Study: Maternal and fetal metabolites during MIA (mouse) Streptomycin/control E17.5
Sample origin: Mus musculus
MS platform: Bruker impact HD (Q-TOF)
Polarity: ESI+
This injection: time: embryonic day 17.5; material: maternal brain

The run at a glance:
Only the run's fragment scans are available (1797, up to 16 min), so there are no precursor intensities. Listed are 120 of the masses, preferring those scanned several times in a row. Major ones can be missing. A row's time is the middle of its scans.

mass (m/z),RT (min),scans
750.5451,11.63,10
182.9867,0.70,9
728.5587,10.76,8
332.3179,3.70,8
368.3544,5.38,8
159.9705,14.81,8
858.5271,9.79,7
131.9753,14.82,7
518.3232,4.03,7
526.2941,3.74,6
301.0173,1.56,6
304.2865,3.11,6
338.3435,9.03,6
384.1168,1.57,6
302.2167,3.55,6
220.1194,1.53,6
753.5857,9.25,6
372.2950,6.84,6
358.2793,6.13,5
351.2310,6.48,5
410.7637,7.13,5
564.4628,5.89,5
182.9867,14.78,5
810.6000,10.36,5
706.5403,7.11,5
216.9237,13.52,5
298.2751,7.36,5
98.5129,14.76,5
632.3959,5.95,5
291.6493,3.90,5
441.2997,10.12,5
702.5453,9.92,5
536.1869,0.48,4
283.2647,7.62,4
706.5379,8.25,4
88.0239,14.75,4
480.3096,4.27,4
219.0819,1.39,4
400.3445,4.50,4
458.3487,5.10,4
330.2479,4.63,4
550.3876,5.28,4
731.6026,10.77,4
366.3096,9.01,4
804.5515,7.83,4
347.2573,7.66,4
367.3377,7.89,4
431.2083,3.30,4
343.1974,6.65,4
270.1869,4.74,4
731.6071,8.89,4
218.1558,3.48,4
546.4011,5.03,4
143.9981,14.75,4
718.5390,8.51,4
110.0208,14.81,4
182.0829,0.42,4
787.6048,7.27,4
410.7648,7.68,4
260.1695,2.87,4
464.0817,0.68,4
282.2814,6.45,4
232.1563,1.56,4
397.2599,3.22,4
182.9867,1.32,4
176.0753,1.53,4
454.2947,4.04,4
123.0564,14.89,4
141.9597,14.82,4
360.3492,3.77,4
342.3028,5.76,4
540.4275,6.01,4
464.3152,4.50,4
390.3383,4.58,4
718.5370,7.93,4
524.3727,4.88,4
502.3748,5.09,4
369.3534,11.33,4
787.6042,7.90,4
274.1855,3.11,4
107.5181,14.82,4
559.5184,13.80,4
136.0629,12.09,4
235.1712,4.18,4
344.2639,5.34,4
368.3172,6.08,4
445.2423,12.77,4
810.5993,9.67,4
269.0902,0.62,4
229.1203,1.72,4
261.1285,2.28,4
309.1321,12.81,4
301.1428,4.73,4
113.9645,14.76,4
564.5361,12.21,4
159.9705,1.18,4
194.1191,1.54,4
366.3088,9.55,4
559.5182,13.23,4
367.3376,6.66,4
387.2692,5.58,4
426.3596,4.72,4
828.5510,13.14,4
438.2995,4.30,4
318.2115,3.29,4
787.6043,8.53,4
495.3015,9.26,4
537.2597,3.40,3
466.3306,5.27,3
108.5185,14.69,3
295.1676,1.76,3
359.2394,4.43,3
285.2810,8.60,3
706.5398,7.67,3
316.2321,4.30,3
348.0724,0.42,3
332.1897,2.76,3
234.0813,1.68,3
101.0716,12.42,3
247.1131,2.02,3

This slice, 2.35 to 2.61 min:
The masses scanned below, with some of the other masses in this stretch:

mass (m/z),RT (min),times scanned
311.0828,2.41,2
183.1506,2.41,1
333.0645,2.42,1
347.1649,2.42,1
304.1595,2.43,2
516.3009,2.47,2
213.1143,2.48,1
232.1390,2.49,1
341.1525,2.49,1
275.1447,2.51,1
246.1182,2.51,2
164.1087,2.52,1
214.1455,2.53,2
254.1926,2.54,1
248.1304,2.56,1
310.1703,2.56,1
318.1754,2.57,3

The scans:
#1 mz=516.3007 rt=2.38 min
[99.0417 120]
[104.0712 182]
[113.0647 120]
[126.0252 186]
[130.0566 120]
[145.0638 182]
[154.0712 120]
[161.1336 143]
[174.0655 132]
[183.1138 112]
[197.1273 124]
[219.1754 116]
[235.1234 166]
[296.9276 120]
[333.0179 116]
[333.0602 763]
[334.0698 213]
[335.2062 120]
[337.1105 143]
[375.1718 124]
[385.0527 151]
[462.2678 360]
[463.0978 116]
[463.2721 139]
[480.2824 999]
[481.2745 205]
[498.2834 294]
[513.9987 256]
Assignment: Ion formula C26H46NO7S+; adduct and structure open. Much of the strong signal is not assigned to this ion.

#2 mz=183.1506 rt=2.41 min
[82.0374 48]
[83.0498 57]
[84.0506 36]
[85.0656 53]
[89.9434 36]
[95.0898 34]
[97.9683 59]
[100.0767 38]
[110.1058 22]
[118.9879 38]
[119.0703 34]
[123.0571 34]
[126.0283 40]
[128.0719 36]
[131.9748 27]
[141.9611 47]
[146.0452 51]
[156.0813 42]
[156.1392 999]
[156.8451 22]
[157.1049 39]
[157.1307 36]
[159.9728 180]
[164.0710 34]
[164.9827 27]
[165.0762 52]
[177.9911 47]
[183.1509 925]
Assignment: C10H19N2O+; most likely C10H18N2O as [M+H]+. No structure assigned. This scan alone may not settle the call. Estimated probability 0.86.
Fragment ions: 83.0498 C5H7O+; 85.0656 C5H9O+ (loss of C5H10N2); 156.1392 C9H18NO+ (loss of HCN); 183.1509 precursor

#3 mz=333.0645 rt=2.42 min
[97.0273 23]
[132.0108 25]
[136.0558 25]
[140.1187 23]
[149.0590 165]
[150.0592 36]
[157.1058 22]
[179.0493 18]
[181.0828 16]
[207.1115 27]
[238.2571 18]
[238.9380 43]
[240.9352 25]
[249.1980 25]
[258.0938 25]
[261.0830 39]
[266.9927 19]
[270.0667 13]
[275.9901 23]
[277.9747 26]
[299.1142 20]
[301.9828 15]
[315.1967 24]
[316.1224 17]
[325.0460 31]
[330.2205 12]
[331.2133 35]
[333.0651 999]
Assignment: Ion formula C12H14N4NaO4S+; adduct and structure open. This ion alone may not settle the call.

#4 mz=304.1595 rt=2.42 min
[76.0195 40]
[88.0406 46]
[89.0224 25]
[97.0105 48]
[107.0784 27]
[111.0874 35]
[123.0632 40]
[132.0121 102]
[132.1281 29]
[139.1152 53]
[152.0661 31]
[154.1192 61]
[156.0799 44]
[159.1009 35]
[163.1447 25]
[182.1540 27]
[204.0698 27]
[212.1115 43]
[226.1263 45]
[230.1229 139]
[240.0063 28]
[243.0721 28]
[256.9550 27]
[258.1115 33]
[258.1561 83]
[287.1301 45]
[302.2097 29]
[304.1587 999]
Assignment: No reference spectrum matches. No confident formula. Fragments with one fitting formula: 88.0406 C3H6NO2+.

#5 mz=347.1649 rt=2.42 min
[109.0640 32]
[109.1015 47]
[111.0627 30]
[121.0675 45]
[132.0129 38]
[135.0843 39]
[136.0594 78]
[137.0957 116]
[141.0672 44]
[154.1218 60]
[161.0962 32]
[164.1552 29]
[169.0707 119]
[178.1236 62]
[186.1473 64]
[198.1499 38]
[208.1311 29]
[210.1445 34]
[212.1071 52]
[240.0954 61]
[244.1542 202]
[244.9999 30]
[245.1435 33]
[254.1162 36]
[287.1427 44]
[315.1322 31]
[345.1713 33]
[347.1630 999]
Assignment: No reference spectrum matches. No confident formula. Neutral losses: C2H4O2 to 287.1427. Fragments with one fitting formula: 109.1015 C8H13+.

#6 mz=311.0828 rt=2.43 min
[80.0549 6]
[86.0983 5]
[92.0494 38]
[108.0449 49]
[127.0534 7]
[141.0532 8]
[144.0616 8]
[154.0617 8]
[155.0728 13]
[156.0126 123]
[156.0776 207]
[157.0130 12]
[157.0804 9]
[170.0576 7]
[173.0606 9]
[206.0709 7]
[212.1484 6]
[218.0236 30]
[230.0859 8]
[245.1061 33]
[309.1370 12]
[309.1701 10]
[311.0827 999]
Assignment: Level 2: Sulfadimethoxine | C12H14N4O4S | [M+H]+ | COc1cc(NS(=O)(=O)c2ccc(N)cc2)nc(OC)n1 Could also be Sulfadoxine (COc1ncnc(NS(=O)(=O)c2ccc(N)cc2)c1OC). Class: Benzenoids / Benzene and substituted derivatives.
Fragment ions: 92.0494 C6H6N+; 108.0449 C6H6NO+; 154.0617 C6H8N3O2+; 156.0126 C6H6NO2S+; 156.0776 C6H10N3O2+; 170.0576 C6H8N3O3+; 218.0236 C6H8N3O4S+ (loss of C6H7N); 245.1061 C12H13N4O2+ (loss of H2O2S); 311.0827 precursor

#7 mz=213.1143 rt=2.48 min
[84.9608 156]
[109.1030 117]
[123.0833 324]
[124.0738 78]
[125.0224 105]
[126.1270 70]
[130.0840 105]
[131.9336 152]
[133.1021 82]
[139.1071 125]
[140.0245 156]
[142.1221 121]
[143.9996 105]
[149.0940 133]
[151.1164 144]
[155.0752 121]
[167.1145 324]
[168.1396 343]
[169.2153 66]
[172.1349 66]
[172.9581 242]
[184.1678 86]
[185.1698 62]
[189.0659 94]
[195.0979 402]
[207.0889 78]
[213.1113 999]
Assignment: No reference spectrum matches. No confident formula. Fragments with one fitting formula: 133.1021 C10H13+.

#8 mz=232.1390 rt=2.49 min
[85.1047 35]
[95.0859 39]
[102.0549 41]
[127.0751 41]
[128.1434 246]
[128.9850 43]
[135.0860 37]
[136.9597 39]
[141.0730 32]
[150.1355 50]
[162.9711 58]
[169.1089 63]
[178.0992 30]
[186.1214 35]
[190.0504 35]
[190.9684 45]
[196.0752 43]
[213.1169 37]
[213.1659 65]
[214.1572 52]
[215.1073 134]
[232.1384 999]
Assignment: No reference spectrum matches. No confident formula.

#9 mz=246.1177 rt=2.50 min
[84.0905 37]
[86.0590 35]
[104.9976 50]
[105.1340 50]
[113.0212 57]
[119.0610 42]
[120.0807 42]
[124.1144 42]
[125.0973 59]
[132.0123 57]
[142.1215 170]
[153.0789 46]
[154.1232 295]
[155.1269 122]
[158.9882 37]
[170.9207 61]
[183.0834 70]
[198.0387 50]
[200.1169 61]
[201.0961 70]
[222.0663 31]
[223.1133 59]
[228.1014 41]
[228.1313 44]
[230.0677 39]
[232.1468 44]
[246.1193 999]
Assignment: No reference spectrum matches. No confident formula. Neutral losses: CH3NO to 201.0961. Fragments with one fitting formula: 125.0973 C8H13O+.

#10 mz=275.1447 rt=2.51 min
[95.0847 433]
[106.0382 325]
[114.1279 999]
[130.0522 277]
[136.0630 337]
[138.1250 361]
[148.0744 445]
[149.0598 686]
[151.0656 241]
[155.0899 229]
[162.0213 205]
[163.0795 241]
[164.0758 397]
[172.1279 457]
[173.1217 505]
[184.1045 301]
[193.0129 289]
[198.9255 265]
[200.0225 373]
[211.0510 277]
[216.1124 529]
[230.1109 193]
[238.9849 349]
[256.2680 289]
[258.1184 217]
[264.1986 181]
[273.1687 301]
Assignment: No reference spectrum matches. No confident formula. Neutral losses: NH3 to 258.1184.

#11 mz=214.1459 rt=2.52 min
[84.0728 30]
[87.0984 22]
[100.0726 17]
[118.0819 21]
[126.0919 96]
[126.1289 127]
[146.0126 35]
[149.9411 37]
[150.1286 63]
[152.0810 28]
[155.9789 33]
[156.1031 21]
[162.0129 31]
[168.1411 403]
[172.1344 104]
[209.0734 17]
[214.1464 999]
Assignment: Ion formula probably C11H20NO3+. This scan alone may not settle the call.

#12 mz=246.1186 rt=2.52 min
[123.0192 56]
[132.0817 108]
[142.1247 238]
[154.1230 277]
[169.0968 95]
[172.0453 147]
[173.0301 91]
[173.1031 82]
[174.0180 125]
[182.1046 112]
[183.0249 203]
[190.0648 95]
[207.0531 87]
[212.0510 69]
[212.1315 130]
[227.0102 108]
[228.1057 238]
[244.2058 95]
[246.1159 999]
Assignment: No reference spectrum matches. No confident formula. Neutral losses: H2S to 212.1315. Fragments with one fitting formula: 173.1031 C6H13N4O2+.

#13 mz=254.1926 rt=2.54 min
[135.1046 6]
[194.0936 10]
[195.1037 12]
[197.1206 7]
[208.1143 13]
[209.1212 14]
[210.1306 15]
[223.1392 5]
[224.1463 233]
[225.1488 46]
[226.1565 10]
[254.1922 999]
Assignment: Ion formula probably C18H24N+. This scan alone may not settle the call.

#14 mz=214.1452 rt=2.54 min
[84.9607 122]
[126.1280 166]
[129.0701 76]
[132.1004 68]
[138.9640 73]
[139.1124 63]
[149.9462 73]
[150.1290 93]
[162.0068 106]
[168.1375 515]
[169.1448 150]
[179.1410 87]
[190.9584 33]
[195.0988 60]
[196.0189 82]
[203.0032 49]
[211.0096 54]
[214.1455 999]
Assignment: Ion formula probably C11H20NO3+.

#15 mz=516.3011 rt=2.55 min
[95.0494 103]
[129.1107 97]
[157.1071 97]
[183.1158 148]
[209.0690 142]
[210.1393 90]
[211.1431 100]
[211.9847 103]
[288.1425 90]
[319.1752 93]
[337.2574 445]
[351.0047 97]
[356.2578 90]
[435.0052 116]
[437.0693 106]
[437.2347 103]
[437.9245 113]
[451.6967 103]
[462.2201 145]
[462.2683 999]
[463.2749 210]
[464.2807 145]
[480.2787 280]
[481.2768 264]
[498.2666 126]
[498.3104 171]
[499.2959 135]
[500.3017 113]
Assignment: C26H46NO7S+; most likely C26H45NO7S as [M+H]+. No structure assigned. Estimated probability 0.78. Class: Steroids and steroid derivatives.
Fragment ions: 95.0494 C6H7O+; 209.0690 C10H11NO4+•; 319.1752 C15H27O7+; 337.2574 C21H37OS+; 462.2683 C26H40NO4S+ (loss of 3 H2O); 463.2749 C23H43O7S+ (loss of C3H3N); 480.2787 C26H42NO5S+ (loss of 2 H2O); 498.2666 C26H42O7S+•; 499.2959 C26H45NO6S+•
Candidates for C26H45NO7S [M+H]+, with the chance of each: taurohyocholic acid, CC(CCC(=O)NCCS(=O)(=O)O)C1CCC2C3C(O)C(O)C4CC(O)CCC4(C)C3CCC12C: 0.07; CC(CCC(=O)NCCS(=O)(=O)O)C1CCC2C3(O)CCC4CC(O)CCC4(C)C3CC(O)C12C: 0.04; other: 0.89

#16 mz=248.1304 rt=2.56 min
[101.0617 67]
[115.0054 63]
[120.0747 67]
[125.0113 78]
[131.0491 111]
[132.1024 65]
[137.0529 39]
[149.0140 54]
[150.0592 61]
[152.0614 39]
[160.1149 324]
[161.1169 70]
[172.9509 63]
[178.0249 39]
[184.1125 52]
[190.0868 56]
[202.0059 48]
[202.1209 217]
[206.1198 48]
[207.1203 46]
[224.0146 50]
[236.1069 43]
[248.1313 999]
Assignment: Ion formula probably C14H18NO3+. This scan alone may not settle the call.

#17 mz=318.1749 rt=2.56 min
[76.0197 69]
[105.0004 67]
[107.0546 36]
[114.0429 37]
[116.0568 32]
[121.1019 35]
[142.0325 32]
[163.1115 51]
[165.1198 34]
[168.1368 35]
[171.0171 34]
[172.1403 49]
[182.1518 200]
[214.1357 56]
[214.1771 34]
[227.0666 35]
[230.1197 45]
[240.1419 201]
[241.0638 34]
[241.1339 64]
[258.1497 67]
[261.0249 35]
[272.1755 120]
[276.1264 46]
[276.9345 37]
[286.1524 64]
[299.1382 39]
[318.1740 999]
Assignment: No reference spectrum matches. No confident formula. Fragments with one fitting formula: 121.1019 C9H13+.

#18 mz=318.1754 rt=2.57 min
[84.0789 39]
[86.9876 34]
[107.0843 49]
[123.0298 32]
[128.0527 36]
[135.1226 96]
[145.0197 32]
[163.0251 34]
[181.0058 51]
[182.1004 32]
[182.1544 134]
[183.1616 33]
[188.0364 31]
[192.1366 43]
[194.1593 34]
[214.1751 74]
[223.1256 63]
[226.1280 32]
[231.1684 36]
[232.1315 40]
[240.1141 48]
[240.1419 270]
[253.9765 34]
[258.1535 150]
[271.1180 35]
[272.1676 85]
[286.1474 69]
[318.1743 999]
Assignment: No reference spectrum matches. Formula candidates: C15H28NO4S+ 0.10. Neutral losses: C2H4O2 to 258.1535.

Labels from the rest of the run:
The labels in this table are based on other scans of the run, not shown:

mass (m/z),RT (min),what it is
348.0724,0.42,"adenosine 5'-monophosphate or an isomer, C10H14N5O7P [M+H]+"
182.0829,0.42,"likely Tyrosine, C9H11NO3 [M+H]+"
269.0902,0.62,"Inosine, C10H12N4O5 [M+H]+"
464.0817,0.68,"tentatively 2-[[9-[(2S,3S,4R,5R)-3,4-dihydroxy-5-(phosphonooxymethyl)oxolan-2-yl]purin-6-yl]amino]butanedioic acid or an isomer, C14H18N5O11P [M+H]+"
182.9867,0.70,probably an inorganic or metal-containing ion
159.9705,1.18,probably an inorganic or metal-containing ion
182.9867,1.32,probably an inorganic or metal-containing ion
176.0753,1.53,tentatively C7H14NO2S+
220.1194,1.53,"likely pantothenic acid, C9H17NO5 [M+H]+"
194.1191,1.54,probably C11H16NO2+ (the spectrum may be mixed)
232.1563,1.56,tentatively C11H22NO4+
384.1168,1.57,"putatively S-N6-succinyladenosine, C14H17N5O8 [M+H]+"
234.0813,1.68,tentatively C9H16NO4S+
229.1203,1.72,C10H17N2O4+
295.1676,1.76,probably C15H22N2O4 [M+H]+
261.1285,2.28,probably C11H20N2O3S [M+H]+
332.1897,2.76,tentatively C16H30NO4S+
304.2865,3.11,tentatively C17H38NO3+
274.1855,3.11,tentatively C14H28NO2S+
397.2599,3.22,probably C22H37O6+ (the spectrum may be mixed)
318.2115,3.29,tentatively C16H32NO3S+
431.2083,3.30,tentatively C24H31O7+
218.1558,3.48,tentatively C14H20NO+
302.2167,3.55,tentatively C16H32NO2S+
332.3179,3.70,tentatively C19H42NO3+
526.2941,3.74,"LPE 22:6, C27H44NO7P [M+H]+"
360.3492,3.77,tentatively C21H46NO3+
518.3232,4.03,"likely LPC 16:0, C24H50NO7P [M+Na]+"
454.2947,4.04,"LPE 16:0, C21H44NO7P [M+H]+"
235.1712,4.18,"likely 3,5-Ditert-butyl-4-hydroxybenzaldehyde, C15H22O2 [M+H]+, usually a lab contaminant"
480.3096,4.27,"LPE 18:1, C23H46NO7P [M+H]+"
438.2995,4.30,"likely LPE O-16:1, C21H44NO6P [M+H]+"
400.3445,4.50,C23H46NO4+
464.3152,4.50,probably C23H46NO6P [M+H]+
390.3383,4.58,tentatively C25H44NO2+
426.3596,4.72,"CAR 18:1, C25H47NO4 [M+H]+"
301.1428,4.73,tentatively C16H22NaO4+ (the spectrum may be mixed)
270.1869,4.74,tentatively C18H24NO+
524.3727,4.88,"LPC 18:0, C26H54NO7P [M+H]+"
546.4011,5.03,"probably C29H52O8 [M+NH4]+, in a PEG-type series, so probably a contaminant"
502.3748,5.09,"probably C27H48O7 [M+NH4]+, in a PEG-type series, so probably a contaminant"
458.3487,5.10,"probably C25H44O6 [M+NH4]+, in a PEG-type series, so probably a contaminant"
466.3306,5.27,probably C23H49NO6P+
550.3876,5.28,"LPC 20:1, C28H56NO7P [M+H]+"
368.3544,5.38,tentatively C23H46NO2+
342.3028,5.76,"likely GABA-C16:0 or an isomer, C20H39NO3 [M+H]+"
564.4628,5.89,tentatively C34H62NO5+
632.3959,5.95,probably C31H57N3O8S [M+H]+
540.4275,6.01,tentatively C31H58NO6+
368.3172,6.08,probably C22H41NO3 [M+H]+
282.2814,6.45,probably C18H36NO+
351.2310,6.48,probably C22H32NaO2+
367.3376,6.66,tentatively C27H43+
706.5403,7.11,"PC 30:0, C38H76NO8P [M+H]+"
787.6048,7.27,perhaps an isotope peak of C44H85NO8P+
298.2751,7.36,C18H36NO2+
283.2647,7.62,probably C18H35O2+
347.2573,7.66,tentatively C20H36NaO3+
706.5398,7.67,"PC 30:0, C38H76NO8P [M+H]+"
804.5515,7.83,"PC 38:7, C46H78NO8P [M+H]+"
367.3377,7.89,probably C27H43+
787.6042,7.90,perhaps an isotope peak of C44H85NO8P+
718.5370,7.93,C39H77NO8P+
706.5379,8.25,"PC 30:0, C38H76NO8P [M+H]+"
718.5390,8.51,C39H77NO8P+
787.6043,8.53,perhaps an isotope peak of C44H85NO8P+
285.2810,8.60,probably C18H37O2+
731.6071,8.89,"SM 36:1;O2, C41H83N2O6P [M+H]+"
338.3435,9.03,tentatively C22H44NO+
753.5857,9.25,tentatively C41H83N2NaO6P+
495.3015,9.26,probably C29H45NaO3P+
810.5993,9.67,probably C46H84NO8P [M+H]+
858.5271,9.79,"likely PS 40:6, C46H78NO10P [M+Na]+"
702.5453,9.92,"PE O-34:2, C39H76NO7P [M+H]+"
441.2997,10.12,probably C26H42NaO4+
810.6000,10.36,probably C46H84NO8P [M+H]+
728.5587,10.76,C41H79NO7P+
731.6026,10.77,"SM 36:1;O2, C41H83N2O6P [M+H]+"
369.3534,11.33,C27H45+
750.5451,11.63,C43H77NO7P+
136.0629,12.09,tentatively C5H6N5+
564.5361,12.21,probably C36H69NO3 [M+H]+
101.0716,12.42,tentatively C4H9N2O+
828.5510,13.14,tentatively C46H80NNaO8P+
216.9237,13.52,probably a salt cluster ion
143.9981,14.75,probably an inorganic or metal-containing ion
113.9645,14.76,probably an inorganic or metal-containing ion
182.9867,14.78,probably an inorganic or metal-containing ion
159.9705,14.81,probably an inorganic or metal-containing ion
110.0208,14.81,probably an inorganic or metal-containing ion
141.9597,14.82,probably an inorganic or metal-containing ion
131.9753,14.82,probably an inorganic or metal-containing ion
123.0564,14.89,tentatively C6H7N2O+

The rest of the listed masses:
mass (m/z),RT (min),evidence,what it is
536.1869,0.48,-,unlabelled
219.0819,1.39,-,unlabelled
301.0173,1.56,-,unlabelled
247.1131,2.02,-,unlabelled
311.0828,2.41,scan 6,"putatively Sulfadimethoxine or an isomer, C12H14N4O4S [M+H]+, often an added standard"
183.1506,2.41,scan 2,probably C10H18N2O [M+H]+
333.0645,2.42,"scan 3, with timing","probably [M+Na]+ of the molecule that gives 311.0828 (putatively Sulfadimethoxine or an isomer), often an added standard"
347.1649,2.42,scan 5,unlabelled
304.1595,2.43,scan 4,unlabelled
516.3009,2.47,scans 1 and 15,probably C26H45NO7S [M+H]+
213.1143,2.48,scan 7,unlabelled
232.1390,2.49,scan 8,unlabelled
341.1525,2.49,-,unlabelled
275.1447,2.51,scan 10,unlabelled
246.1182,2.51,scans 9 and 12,unlabelled
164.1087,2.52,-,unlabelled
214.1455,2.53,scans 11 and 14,tentatively C11H20NO3+
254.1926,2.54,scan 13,tentatively C18H24N+
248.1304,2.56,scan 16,tentatively C14H18NO3+
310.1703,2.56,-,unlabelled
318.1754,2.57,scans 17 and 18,unlabelled
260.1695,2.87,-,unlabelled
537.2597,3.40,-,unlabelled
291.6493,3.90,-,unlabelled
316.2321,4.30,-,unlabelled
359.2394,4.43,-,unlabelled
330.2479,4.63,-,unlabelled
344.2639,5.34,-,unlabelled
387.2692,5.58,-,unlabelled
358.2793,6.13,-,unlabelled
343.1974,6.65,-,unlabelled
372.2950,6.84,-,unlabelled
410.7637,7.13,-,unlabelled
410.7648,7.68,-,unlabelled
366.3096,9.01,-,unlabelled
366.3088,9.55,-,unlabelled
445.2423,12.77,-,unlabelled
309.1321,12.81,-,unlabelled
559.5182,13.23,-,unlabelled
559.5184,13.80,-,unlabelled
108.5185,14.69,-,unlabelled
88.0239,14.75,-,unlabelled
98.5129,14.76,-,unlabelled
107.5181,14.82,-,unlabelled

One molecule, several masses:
- At 2.41 min, 2 masses probably come from one molecule, putatively Sulfadimethoxine or an isomer (C12H14N4O4S), often an added standard: 311.0828 [M+H]+ and 333.0645 [M+Na]+.